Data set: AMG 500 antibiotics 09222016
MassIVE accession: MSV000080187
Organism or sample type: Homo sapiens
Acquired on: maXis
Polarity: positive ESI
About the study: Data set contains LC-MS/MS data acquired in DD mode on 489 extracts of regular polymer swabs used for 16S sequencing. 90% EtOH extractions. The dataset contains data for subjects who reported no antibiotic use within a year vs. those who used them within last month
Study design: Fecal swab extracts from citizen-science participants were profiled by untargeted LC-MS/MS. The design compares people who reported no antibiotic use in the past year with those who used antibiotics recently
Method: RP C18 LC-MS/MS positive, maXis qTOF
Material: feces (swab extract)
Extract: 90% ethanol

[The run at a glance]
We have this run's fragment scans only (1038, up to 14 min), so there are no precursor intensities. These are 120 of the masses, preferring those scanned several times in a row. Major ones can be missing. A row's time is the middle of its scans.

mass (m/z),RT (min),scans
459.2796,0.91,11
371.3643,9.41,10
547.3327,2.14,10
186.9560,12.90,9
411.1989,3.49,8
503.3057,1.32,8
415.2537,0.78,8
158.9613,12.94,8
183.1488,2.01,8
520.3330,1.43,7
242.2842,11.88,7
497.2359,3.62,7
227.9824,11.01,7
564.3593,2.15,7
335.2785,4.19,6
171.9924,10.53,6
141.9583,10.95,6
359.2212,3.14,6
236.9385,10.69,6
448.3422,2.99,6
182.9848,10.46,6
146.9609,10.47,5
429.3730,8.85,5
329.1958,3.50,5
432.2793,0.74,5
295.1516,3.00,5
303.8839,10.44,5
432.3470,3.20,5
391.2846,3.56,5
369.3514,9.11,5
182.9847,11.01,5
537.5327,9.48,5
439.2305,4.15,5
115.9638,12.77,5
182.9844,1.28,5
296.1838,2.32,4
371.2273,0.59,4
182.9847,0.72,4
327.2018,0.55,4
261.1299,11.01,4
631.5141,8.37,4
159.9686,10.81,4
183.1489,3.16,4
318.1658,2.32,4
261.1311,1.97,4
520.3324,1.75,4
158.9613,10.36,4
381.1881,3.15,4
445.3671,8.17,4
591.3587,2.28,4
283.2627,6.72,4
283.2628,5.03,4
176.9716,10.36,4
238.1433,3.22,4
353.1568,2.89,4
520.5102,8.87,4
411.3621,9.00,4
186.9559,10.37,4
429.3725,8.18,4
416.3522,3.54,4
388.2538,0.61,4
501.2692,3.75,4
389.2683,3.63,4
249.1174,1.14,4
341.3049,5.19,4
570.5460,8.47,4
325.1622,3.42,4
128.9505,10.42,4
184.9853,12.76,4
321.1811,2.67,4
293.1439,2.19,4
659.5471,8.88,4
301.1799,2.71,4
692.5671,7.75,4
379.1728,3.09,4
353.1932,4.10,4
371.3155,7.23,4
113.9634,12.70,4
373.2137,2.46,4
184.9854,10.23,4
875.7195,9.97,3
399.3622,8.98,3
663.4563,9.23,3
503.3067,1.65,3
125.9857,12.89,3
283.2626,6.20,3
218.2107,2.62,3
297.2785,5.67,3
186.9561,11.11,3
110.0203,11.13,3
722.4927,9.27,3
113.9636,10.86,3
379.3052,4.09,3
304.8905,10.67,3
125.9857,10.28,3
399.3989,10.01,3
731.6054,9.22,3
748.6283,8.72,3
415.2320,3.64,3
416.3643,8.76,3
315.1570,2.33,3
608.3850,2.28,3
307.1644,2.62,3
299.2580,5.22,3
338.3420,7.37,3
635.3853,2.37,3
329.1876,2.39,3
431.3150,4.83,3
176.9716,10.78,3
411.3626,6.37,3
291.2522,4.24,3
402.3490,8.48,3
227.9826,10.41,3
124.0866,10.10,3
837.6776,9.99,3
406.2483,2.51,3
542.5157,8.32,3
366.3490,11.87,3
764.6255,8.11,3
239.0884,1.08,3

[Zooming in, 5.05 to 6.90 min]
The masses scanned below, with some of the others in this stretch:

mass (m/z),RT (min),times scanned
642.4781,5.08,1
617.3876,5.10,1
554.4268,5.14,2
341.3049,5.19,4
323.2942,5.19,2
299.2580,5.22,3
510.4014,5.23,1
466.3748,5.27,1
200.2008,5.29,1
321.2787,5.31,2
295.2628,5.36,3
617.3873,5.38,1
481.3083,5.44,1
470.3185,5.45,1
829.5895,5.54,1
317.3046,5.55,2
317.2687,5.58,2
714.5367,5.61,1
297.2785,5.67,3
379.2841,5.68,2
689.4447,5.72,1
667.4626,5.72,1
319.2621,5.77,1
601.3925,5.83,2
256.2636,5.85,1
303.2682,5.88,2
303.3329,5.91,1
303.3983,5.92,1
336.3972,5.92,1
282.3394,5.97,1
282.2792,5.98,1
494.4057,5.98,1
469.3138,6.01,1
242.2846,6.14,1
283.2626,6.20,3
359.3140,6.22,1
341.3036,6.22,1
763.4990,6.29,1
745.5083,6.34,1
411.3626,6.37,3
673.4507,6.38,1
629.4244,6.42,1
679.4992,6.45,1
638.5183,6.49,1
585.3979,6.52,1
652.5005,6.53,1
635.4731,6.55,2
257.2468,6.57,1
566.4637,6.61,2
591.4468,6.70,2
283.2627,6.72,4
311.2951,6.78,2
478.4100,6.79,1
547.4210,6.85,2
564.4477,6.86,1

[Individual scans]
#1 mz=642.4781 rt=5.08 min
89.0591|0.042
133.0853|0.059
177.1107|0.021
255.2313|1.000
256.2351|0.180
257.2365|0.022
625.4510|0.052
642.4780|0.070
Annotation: Likely CCCCCCCCCCCCCC(=O)OCCOCCOCCOCCOCCOCCOCCOCCOCCO or a close isomer (C32H64O11, [M+NH4]+). Confidence 0.73. Class: Fatty Acyls.
Peaks:
642.4780: C32H68NO11+ precursor
625.4510: C32H65O11+ loss of NH3
255.2313: C16H31O2+
133.0853: C6H13O3+
89.0591: C4H9O2+

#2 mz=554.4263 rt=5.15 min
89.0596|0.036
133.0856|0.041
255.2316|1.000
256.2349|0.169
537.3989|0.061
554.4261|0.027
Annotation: Likely CCCCCCCCCCCCCC(=O)OCCOCCOCCOCCOCCOCCOCCO or a close isomer (C28H56O9, [M+NH4]+). Confidence 0.74. Class: Fatty Acyls.
Peaks:
554.4261: C28H60NO9+ precursor
537.3989: C28H57O9+ loss of NH3
255.2316: C16H31O2+
133.0856: C6H13O3+

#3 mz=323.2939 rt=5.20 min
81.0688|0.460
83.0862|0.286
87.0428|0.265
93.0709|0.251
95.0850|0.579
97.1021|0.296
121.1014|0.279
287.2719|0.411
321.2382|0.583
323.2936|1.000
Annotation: Composition C21H39O2+; not identified further. Confidence 0.99.
Peaks:
323.2936: C21H39O2+ precursor
287.2719: C21H35+ loss of 2 H2O
121.1014: C9H13+
97.1021: C7H13+
95.0850: C7H11+
83.0862: C6H11+
81.0688: C6H9+

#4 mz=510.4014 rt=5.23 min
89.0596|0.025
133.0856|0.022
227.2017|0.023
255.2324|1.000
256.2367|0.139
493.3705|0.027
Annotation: [M+NH4]+ of C26H52O8; a weak lead is CCCCCCCCCCCCCC(=O)OCCOCCOCCOCCOCCOCCO or something close to it. Confidence 0.59. Class: Fatty Acyls.
Peaks:
255.2324: C16H31O2+

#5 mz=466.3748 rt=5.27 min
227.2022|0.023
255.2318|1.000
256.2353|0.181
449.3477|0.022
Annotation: [M+NH4]+ of C24H48O7; a weak lead is CCCCCCCCCCCCCC(=O)OCCOCCOCCOCCOCCO or something close to it. Confidence 0.67. Class: Fatty Acyls.
Peaks:
255.2318: C16H31O2+

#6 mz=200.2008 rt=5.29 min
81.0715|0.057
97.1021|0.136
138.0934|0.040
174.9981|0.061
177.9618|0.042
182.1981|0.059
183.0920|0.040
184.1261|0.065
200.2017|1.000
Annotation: Best ion formula, uncertain: C12H26NO+.

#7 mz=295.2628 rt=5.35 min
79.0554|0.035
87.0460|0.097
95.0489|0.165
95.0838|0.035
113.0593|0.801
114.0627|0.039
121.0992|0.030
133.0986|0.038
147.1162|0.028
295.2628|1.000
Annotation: Composition C19H35O2+; not identified further. A better scan would help confirm this. Confidence 0.94.
Peaks:
295.2628: C19H35O2+ precursor
113.0593: C6H9O2+
95.0489: C6H7O+

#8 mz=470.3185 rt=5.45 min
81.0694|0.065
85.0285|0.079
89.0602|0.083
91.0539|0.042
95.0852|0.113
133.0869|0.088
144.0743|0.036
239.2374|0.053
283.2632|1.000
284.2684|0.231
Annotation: By mass alone: 95.0852 C7H11+, 89.0602 C4H9O2+, 85.0285 C4H5O2+, 81.0694 C6H9+. No confident formula. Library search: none.

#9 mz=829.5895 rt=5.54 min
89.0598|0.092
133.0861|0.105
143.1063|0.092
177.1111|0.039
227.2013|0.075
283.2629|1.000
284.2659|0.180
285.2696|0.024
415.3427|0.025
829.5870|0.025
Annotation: [M+H]+ of C42H84O15; a weak lead is CCCCCCCCCCCCCCCC(=O)OCCOCCOCCOCCOCCOCCOCCOCCOCCOCCOCCOCCOCCO or something close to it. Confidence 0.63.
Peaks:
829.5870: C42H85O15+ precursor
283.2629: C18H35O2+
227.2013: C14H27O2+
143.1063: C8H15O2+
133.0861: C6H13O3+
89.0598: C4H9O2+

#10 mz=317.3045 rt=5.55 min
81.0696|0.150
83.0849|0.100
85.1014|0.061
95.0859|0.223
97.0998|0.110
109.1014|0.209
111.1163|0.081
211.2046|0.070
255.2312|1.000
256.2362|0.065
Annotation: C19H41O3+; most likely C19H40O3 as [M+H]+. No structure assigned. Confidence 0.95. Class: Fatty Acyls.
Peaks:
255.2312: C16H31O2+
111.1163: C8H15+
109.1014: C8H13+
95.0859: C7H11+
85.1014: C6H13+
83.0849: C6H11+
81.0696: C6H9+

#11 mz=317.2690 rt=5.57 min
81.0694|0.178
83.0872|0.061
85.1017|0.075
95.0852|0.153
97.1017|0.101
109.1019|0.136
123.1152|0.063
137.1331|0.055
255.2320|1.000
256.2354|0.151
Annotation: Likely 2-(2-hydroxyethoxy)ethyl tetradecanoate, CCCCCCCCCCCCCC(=O)OCCOCCO or a close isomer (C18H36O4, [M+H]+). Confidence 0.73. Class: Fatty Acyls.
Peaks:
255.2320: C16H31O2+ loss of C2H6O2
137.1331: C10H17+
109.1019: C8H13+
97.1017: C7H13+
95.0852: C7H11+
85.1017: C6H13+
81.0694: C6H9+

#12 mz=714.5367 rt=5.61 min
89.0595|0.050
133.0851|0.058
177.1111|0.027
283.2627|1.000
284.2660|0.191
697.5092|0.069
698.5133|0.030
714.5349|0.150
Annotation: [M+NH4]+ of C36H72O12; a weak lead is CCCCCCCCCCCCCCCC(=O)OCCOCCOCCOCCOCCOCCOCCOCCOCCOCCO or something close to it. Confidence 0.63. Class: Fatty Acyls.
Peaks:
714.5349: C36H76NO12+ precursor
697.5092: C36H73O12+ loss of NH3
283.2627: C18H35O2+
133.0851: C6H13O3+
89.0595: C4H9O2+

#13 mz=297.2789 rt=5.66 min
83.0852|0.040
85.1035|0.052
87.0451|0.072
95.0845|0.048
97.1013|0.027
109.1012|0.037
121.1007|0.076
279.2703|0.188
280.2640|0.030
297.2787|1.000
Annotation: C19H37O2+; most likely C19H36O2 as [M+H]+. No structure assigned.

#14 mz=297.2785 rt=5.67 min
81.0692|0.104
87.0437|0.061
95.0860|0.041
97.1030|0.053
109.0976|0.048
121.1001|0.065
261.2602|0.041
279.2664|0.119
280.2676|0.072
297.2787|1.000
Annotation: C19H37O2+; most likely C19H36O2 as [M+H]+. No structure assigned. Confidence 0.89.
Peaks:
297.2787: C19H37O2+ precursor
279.2664: C19H35O+ loss of H2O
121.1001: C9H13+
95.0860: C7H11+
87.0437: C4H7O2+
81.0692: C6H9+

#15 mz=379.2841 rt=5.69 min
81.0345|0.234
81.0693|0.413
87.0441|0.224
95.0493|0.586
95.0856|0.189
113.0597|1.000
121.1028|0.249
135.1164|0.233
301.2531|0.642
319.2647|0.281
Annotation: [M+H]+ of C23H38O4; a weak lead is Persenone A, CCCCCC=CCC=CCCCCCC=CC(=O)CC(O)COC(C)=O or something close to it. Confidence 0.50.
Peaks:
319.2647: C21H35O2+ loss of C2H4O2
301.2531: C21H33O+ loss of C2H6O3
135.1164: C10H15+
113.0597: C6H9O2+
95.0856: C7H11+
95.0493: C6H7O+
87.0441: C4H7O2+
81.0693: C6H9+
81.0345: C5H5O+

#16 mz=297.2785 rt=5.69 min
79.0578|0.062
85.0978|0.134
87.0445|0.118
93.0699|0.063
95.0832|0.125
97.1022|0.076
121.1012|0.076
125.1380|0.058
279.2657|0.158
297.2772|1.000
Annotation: C19H37O2+; most likely C19H36O2 as [M+H]+. No structure assigned.

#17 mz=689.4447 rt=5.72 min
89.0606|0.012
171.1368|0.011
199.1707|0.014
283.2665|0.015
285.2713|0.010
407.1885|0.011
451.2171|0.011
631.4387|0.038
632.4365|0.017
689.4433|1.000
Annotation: [M+Na]+ of C34H66O12; a weak lead is CCCCCCCCCCCCCCCC(=O)OCCOCCOCCOCCOCCOCCOCCOCCOCC(=O)O or something close to it. A better scan would help confirm this. Confidence 0.70.
Peaks:
689.4433: C34H66NaO12+ precursor
171.1368: C10H19O2+
89.0606: C4H9O2+

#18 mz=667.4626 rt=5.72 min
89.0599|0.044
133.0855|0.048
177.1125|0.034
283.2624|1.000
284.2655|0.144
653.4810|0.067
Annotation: Elutes with scan 17, and together they fit one molecule, C34H66O12, as [M+Na]+ there and [M+H]+ here. [M+H]+ of C34H66O12; a weak lead is CCCCCCCCCCCCCCCC(=O)OCCOCCOCCOCCOCCOCCOCCOCCOCC(=O)O or something close to it. Confidence 0.52.
Peaks:
283.2624: C18H35O2+
133.0855: C6H13O3+
89.0599: C4H9O2+

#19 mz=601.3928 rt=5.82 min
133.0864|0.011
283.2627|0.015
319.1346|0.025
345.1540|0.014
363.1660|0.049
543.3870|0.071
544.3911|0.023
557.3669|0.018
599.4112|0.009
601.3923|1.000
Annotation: Likely CCCCCCCCCCCCCCCC(=O)OCCOCCOCCOCCOCCOCCOCC(=O)O or a close isomer (C30H58O10, [M+Na]+). Confidence 0.74.
Peaks:
601.3923: C30H58NaO10+ precursor
363.1660: C16H27O9+
345.1540: C14H26NaO8+
283.2627: C18H35O2+
133.0864: C6H13O3+

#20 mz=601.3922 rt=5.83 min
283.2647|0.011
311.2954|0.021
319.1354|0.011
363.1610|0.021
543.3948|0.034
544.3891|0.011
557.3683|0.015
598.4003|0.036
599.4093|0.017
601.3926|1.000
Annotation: Best ion formula, uncertain: C30H58NaO10+.

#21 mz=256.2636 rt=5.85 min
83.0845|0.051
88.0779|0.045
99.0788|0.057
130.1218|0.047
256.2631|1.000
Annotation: Composition C16H34NO+; not identified further. A better scan would help confirm this.

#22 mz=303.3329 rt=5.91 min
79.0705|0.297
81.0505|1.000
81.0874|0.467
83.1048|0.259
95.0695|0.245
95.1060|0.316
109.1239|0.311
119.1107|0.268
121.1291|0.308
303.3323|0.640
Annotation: No confident formula. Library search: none.

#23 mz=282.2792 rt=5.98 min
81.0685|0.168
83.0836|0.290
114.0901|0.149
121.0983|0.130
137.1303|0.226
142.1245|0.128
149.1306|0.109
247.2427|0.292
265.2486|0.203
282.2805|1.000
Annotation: Likely the lipid FA 18:1 amide (C18H35NO, [M+H]+).

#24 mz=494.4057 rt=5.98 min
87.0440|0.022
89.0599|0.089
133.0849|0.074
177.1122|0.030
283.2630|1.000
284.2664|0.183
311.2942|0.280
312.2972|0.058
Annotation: Composition C26H56NO7+; not identified further. Some main peaks are unassigned, so the spectrum may be mixed.

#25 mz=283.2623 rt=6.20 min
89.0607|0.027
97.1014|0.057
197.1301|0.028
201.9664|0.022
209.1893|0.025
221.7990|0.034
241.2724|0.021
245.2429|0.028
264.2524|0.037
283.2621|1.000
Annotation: Best ion formula, uncertain: C18H35O2+.

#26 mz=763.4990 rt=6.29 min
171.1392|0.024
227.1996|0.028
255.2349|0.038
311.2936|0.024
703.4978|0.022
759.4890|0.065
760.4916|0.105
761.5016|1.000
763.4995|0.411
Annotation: Best ion formula, uncertain: C38H76KO12+. Another ion of the same compound would help confirm this. Some main peaks are unassigned, so the spectrum may be mixed.

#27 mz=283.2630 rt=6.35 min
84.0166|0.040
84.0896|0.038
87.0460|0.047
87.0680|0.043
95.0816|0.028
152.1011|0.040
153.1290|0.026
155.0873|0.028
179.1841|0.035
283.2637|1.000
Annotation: Best ion formula, uncertain: C18H35O2+.

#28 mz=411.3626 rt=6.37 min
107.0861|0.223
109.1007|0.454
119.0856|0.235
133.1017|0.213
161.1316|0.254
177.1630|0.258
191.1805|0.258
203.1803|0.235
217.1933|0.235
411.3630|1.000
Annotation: C29H47O+; most likely C29H46O as [M+H]+. No structure assigned. Confidence 0.84. Class: Prenol lipids.
Peaks:
411.3630: C29H47O+ precursor
203.1803: C15H23+
191.1805: C14H23+
177.1630: C13H21+
161.1316: C12H17+
133.1017: C10H13+
119.0856: C9H11+
109.1007: C8H13+
107.0861: C8H11+
Structure candidates for C29H46O [M+H]+, most likely first:
CC1(C)CCC2CCC3(C)C(=CCC4C5(C)CCC(=O)C(C)(C)C5CCC43C)C2C1: 0.29
CC1CCC2(C)CCC3(C)C(=CCC4C5(C)CCC(=O)C(C)C5CCC43C)C2C1C: 0.03
none of these: 0.68

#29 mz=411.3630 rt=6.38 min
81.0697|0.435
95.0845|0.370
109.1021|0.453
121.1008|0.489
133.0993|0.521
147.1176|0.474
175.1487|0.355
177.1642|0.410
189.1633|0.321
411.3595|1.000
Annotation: Composition C29H47O+; not identified further. Confidence 1.00. Class: Prenol lipids.
Peaks:
411.3595: C29H47O+ precursor
189.1633: C14H21+
177.1642: C13H21+
175.1487: C13H19+
147.1176: C11H15+
121.1008: C9H13+
109.1021: C8H13+
95.0845: C7H11+
81.0697: C6H9+

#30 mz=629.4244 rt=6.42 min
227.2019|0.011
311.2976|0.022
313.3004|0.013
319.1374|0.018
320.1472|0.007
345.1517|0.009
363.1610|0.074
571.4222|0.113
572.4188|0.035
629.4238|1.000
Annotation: C32H62NaO10+; most likely C32H62O10 as [M+Na]+. No structure assigned. Confidence 0.94. Class: Carboxylic acids and derivatives.
Peaks:
629.4238: C32H62NaO10+ precursor
571.4222: C32H59O8+
363.1610: C14H28NaO9+
345.1517: C14H26NaO8+
227.2019: C14H27O2+
Structure candidates for C32H62O10 [M+Na]+, most likely first:
CCCCCCCCCCCCCCCCCC(=O)OCCOCCOCCOCCOCCOCCOCC(=O)O: 0.51
none of these: 0.49

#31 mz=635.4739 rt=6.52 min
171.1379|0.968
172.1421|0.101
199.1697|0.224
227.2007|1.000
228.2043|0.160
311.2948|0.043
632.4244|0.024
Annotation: [M+H]+ of C34H66O10; a weak lead is CCCCCCCCCCCC(=O)OCCOCCOCCOCCOCCOCCOCCOC(=O)CCCCCCC or something close to it. Confidence 0.69.
Peaks:
311.2948: C20H39O2+
227.2007: C14H27O2+
199.1697: C12H23O2+
171.1379: C10H19O2+

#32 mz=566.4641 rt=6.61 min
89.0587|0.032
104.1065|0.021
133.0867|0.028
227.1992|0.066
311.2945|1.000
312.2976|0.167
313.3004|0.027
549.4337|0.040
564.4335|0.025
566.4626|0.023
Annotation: Likely CCCCCCCCCCCCCCCCCC(=O)OCCOCCOCCOCCOCCOCCO or a close isomer (C30H60O8, [M+NH4]+). Confidence 0.71. Class: Fatty Acyls.
Peaks:
566.4626: C30H64NO8+ precursor
549.4337: C30H61O8+ loss of NH3
311.2945: C20H39O2+
227.1992: C14H27O2+

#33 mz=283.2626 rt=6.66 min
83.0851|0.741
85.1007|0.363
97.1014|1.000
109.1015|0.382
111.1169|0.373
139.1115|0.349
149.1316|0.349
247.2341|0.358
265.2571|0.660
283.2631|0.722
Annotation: Composition C18H35O2+; not identified further. Possibly formed in the source.

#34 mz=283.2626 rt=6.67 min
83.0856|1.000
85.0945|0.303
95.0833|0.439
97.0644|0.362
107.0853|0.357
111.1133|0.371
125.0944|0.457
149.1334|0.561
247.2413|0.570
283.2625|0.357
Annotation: Composition C18H35O2+; not identified further. A better scan would help confirm this. Some main peaks are unassigned, so the spectrum may be mixed.

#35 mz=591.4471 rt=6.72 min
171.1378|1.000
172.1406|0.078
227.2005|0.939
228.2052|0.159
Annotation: Likely CCCCCCCCCCCC(=O)OCCOCCOCCOCCOCCOCCOC(=O)CCCCCCC or a close isomer (C32H62O9, [M+H]+). Confidence 0.73.
Peaks:
227.2005: C14H27O2+
171.1378: C10H19O2+

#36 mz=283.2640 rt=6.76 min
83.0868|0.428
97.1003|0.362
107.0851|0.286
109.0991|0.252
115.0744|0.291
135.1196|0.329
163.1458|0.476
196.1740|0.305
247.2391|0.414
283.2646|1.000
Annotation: Composition C18H35O2+; not identified further. Some main peaks are unassigned, so the spectrum may be mixed.

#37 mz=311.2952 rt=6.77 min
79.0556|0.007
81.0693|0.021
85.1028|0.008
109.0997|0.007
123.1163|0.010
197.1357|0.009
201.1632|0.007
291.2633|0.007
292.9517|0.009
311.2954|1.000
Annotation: Composition C20H39O2+; not identified further.

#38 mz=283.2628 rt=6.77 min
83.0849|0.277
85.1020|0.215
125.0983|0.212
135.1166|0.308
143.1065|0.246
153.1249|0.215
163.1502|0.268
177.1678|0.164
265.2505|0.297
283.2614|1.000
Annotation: Composition C18H35O2+; not identified further.

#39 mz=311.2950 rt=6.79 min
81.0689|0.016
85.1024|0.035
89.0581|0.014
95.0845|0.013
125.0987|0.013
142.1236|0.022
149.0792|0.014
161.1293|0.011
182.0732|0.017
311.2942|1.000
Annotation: C20H39O2+; most likely C20H38O2 as [M+H]+. No structure assigned.

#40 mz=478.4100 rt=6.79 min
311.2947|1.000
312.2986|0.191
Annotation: Composition C26H56NO6+; not identified further. Some main peaks are unassigned, so the spectrum may be mixed.

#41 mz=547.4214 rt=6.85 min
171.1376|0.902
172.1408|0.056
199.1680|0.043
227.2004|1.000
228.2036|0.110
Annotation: [M+H]+ of C30H58O8; a weak lead is CCCCCCCCCCCC(=O)OCCOCCOCCOCCOCCOC(=O)CCCCCCC or something close to it. Confidence 0.70. Class: Glycerolipids.
Peaks:
227.2004: C14H27O2+
199.1680: C12H23O2+
171.1376: C10H19O2+

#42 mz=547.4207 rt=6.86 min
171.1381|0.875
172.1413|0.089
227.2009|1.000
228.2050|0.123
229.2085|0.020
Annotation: [M+H]+ of C30H58O8; a weak lead is CCCCCCCCCCCC(=O)OCCOCCOCCOCCOCCOC(=O)CCCCCCC or something close to it. Confidence 0.70. Class: Glycerolipids.
Peaks:
227.2009: C14H27O2+
171.1381: C10H19O2+

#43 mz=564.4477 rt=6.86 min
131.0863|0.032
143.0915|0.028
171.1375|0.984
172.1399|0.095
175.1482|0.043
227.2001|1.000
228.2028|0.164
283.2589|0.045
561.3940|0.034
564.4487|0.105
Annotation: Comes out with scan 41, and together they fit one molecule, C30H58O8, as [M+H]+ there and [M+NH4]+ here. [M+NH4]+ of C30H58O8; a weak lead is CCCCCCCCCCCC(=O)OCCOCCOCCOCCOCCOC(=O)CCCCCCC or something close to it. Confidence 0.52.
Peaks:
564.4487: C30H62NO8+ precursor
227.2001: C14H27O2+
175.1482: C13H19+
171.1375: C10H19O2+
Structure candidates for C30H58O8 [M+NH4]+, most likely first:
CCCCCCCCCCCC(=O)OCCOCCOCCOCCOCCOC(=O)CCCCCCC: 0.46
CCCCCCCCCCCC(=O)OCCOCCOCCOCCOCCOC(=O)C(CC)CCCC: 0.07
none of these: 0.47

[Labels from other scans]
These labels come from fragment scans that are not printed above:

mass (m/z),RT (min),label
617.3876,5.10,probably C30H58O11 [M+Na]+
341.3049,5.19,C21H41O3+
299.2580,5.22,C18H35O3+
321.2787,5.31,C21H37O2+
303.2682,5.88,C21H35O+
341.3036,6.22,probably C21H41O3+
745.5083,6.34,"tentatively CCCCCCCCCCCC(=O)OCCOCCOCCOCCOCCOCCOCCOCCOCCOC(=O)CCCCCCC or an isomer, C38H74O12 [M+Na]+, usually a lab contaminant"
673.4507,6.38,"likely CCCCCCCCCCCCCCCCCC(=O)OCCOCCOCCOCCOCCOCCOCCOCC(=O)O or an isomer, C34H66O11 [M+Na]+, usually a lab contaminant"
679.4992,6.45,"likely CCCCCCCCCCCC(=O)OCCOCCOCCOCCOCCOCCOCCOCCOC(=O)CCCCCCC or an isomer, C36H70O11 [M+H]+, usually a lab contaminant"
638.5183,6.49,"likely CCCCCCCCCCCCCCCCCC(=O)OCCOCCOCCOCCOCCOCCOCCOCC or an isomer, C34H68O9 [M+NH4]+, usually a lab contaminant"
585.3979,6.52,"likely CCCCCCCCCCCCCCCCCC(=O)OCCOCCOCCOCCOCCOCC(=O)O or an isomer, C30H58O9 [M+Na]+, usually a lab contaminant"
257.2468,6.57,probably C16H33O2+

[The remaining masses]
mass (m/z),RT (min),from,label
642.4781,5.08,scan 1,"likely CCCCCCCCCCCCCC(=O)OCCOCCOCCOCCOCCOCCOCCOCCOCCO or an isomer, C32H64O11 [M+NH4]+, usually a lab contaminant"
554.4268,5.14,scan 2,"likely CCCCCCCCCCCCCC(=O)OCCOCCOCCOCCOCCOCCOCCO or an isomer, C28H56O9 [M+NH4]+, usually a lab contaminant"
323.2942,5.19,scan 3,C21H39O2+
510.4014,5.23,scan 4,"tentatively CCCCCCCCCCCCCC(=O)OCCOCCOCCOCCOCCOCCO or an isomer, C26H52O8 [M+NH4]+, usually a lab contaminant"
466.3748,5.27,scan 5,"tentatively CCCCCCCCCCCCCC(=O)OCCOCCOCCOCCOCCO or an isomer, C24H48O7 [M+NH4]+, usually a lab contaminant"
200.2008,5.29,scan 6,tentatively C12H26NO+
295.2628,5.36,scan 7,probably C19H35O2+
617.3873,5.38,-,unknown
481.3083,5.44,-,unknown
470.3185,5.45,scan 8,unknown
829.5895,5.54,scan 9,"tentatively CCCCCCCCCCCCCCCC(=O)OCCOCCOCCOCCOCCOCCOCCOCCOCCOCCOCCOCCOCCO or an isomer, C42H84O15 [M+H]+, usually a lab contaminant"
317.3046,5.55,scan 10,probably C19H40O3 [M+H]+
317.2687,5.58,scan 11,"likely 2-(2-hydroxyethoxy)ethyl tetradecanoate or an isomer, C18H36O4 [M+H]+, usually a lab contaminant"
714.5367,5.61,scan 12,"tentatively CCCCCCCCCCCCCCCC(=O)OCCOCCOCCOCCOCCOCCOCCOCCOCCOCCO or an isomer, C36H72O12 [M+NH4]+, usually a lab contaminant"
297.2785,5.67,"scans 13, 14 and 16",probably C19H36O2 [M+H]+
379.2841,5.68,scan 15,"tentatively Persenone A or an isomer, C23H38O4 [M+H]+"
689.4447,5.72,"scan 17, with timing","probably [M+Na]+ of the molecule that gives 667.4626 (C34H66O12), usually a lab contaminant"
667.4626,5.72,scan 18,"tentatively CCCCCCCCCCCCCCCC(=O)OCCOCCOCCOCCOCCOCCOCCOCCOCC(=O)O or an isomer, C34H66O12 [M+H]+, usually a lab contaminant"
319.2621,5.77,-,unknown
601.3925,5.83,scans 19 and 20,"likely CCCCCCCCCCCCCCCC(=O)OCCOCCOCCOCCOCCOCCOCC(=O)O or an isomer, C30H58O10 [M+Na]+, usually a lab contaminant"
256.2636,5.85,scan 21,probably C16H34NO+
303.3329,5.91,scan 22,unknown
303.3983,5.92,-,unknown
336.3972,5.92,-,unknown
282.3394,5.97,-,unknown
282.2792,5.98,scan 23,"likely FA 18:1 amide, C18H35NO [M+H]+, usually a lab contaminant"
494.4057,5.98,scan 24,probably C26H56NO7+ (the spectrum may be mixed)
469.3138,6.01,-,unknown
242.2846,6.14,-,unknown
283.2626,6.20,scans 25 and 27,tentatively C18H35O2+
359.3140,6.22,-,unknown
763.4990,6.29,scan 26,tentatively C38H76KO12+ (the spectrum may be mixed)
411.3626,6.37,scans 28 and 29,probably C29H46O [M+H]+
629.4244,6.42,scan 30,probably C32H62O10 [M+Na]+
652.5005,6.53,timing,"probably [M+NH4]+ of the molecule that gives 635.4731 (C34H66O10), usually a lab contaminant"
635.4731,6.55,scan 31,"tentatively CCCCCCCCCCCC(=O)OCCOCCOCCOCCOCCOCCOCCOC(=O)CCCCCCC or an isomer, C34H66O10 [M+H]+, usually a lab contaminant"
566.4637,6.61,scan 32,"likely CCCCCCCCCCCCCCCCCC(=O)OCCOCCOCCOCCOCCOCCO or an isomer, C30H60O8 [M+NH4]+, usually a lab contaminant"
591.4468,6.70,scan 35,"likely CCCCCCCCCCCC(=O)OCCOCCOCCOCCOCCOCCOC(=O)CCCCCCC or an isomer, C32H62O9 [M+H]+, usually a lab contaminant"
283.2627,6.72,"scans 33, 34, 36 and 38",probably C18H35O2+
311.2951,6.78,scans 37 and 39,probably C20H38O2 [M+H]+
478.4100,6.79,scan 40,probably C26H56NO6+ (the spectrum may be mixed)
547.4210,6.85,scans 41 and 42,"tentatively CCCCCCCCCCCC(=O)OCCOCCOCCOCCOCCOC(=O)CCCCCCC or an isomer, C30H58O8 [M+H]+, usually a lab contaminant"
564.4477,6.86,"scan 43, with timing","probably [M+NH4]+ of the molecule that gives 547.4210 (tentatively CCCCCCCCCCCC(=O)OCCOCCOCCOCCOCCOC(=O)CCCCCCC or an isomer), usually a lab contaminant"

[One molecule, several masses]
- At 5.72 min, 2 masses probably come from one molecule, tentatively CCCCCCCCCCCCCCCC(=O)OCCOCCOCCOCCOCCOCCOCCOCCOCC(=O)O or an isomer (C34H66O12), usually a lab contaminant: 667.4626 [M+H]+ and 689.4447 [M+Na]+.
- At 6.55 min, 2 masses probably come from one molecule, tentatively CCCCCCCCCCCC(=O)OCCOCCOCCOCCOCCOCCOCCOC(=O)CCCCCCC or an isomer (C34H66O10), usually a lab contaminant: 635.4731 [M+H]+ and 652.5005 [M+NH4]+.
- At 6.85 min, 2 masses probably come from one molecule, tentatively CCCCCCCCCCCC(=O)OCCOCCOCCOCCOCCOC(=O)CCCCCCC or an isomer (C30H58O8), usually a lab contaminant: 547.4210 [M+H]+ and 564.4477 [M+NH4]+.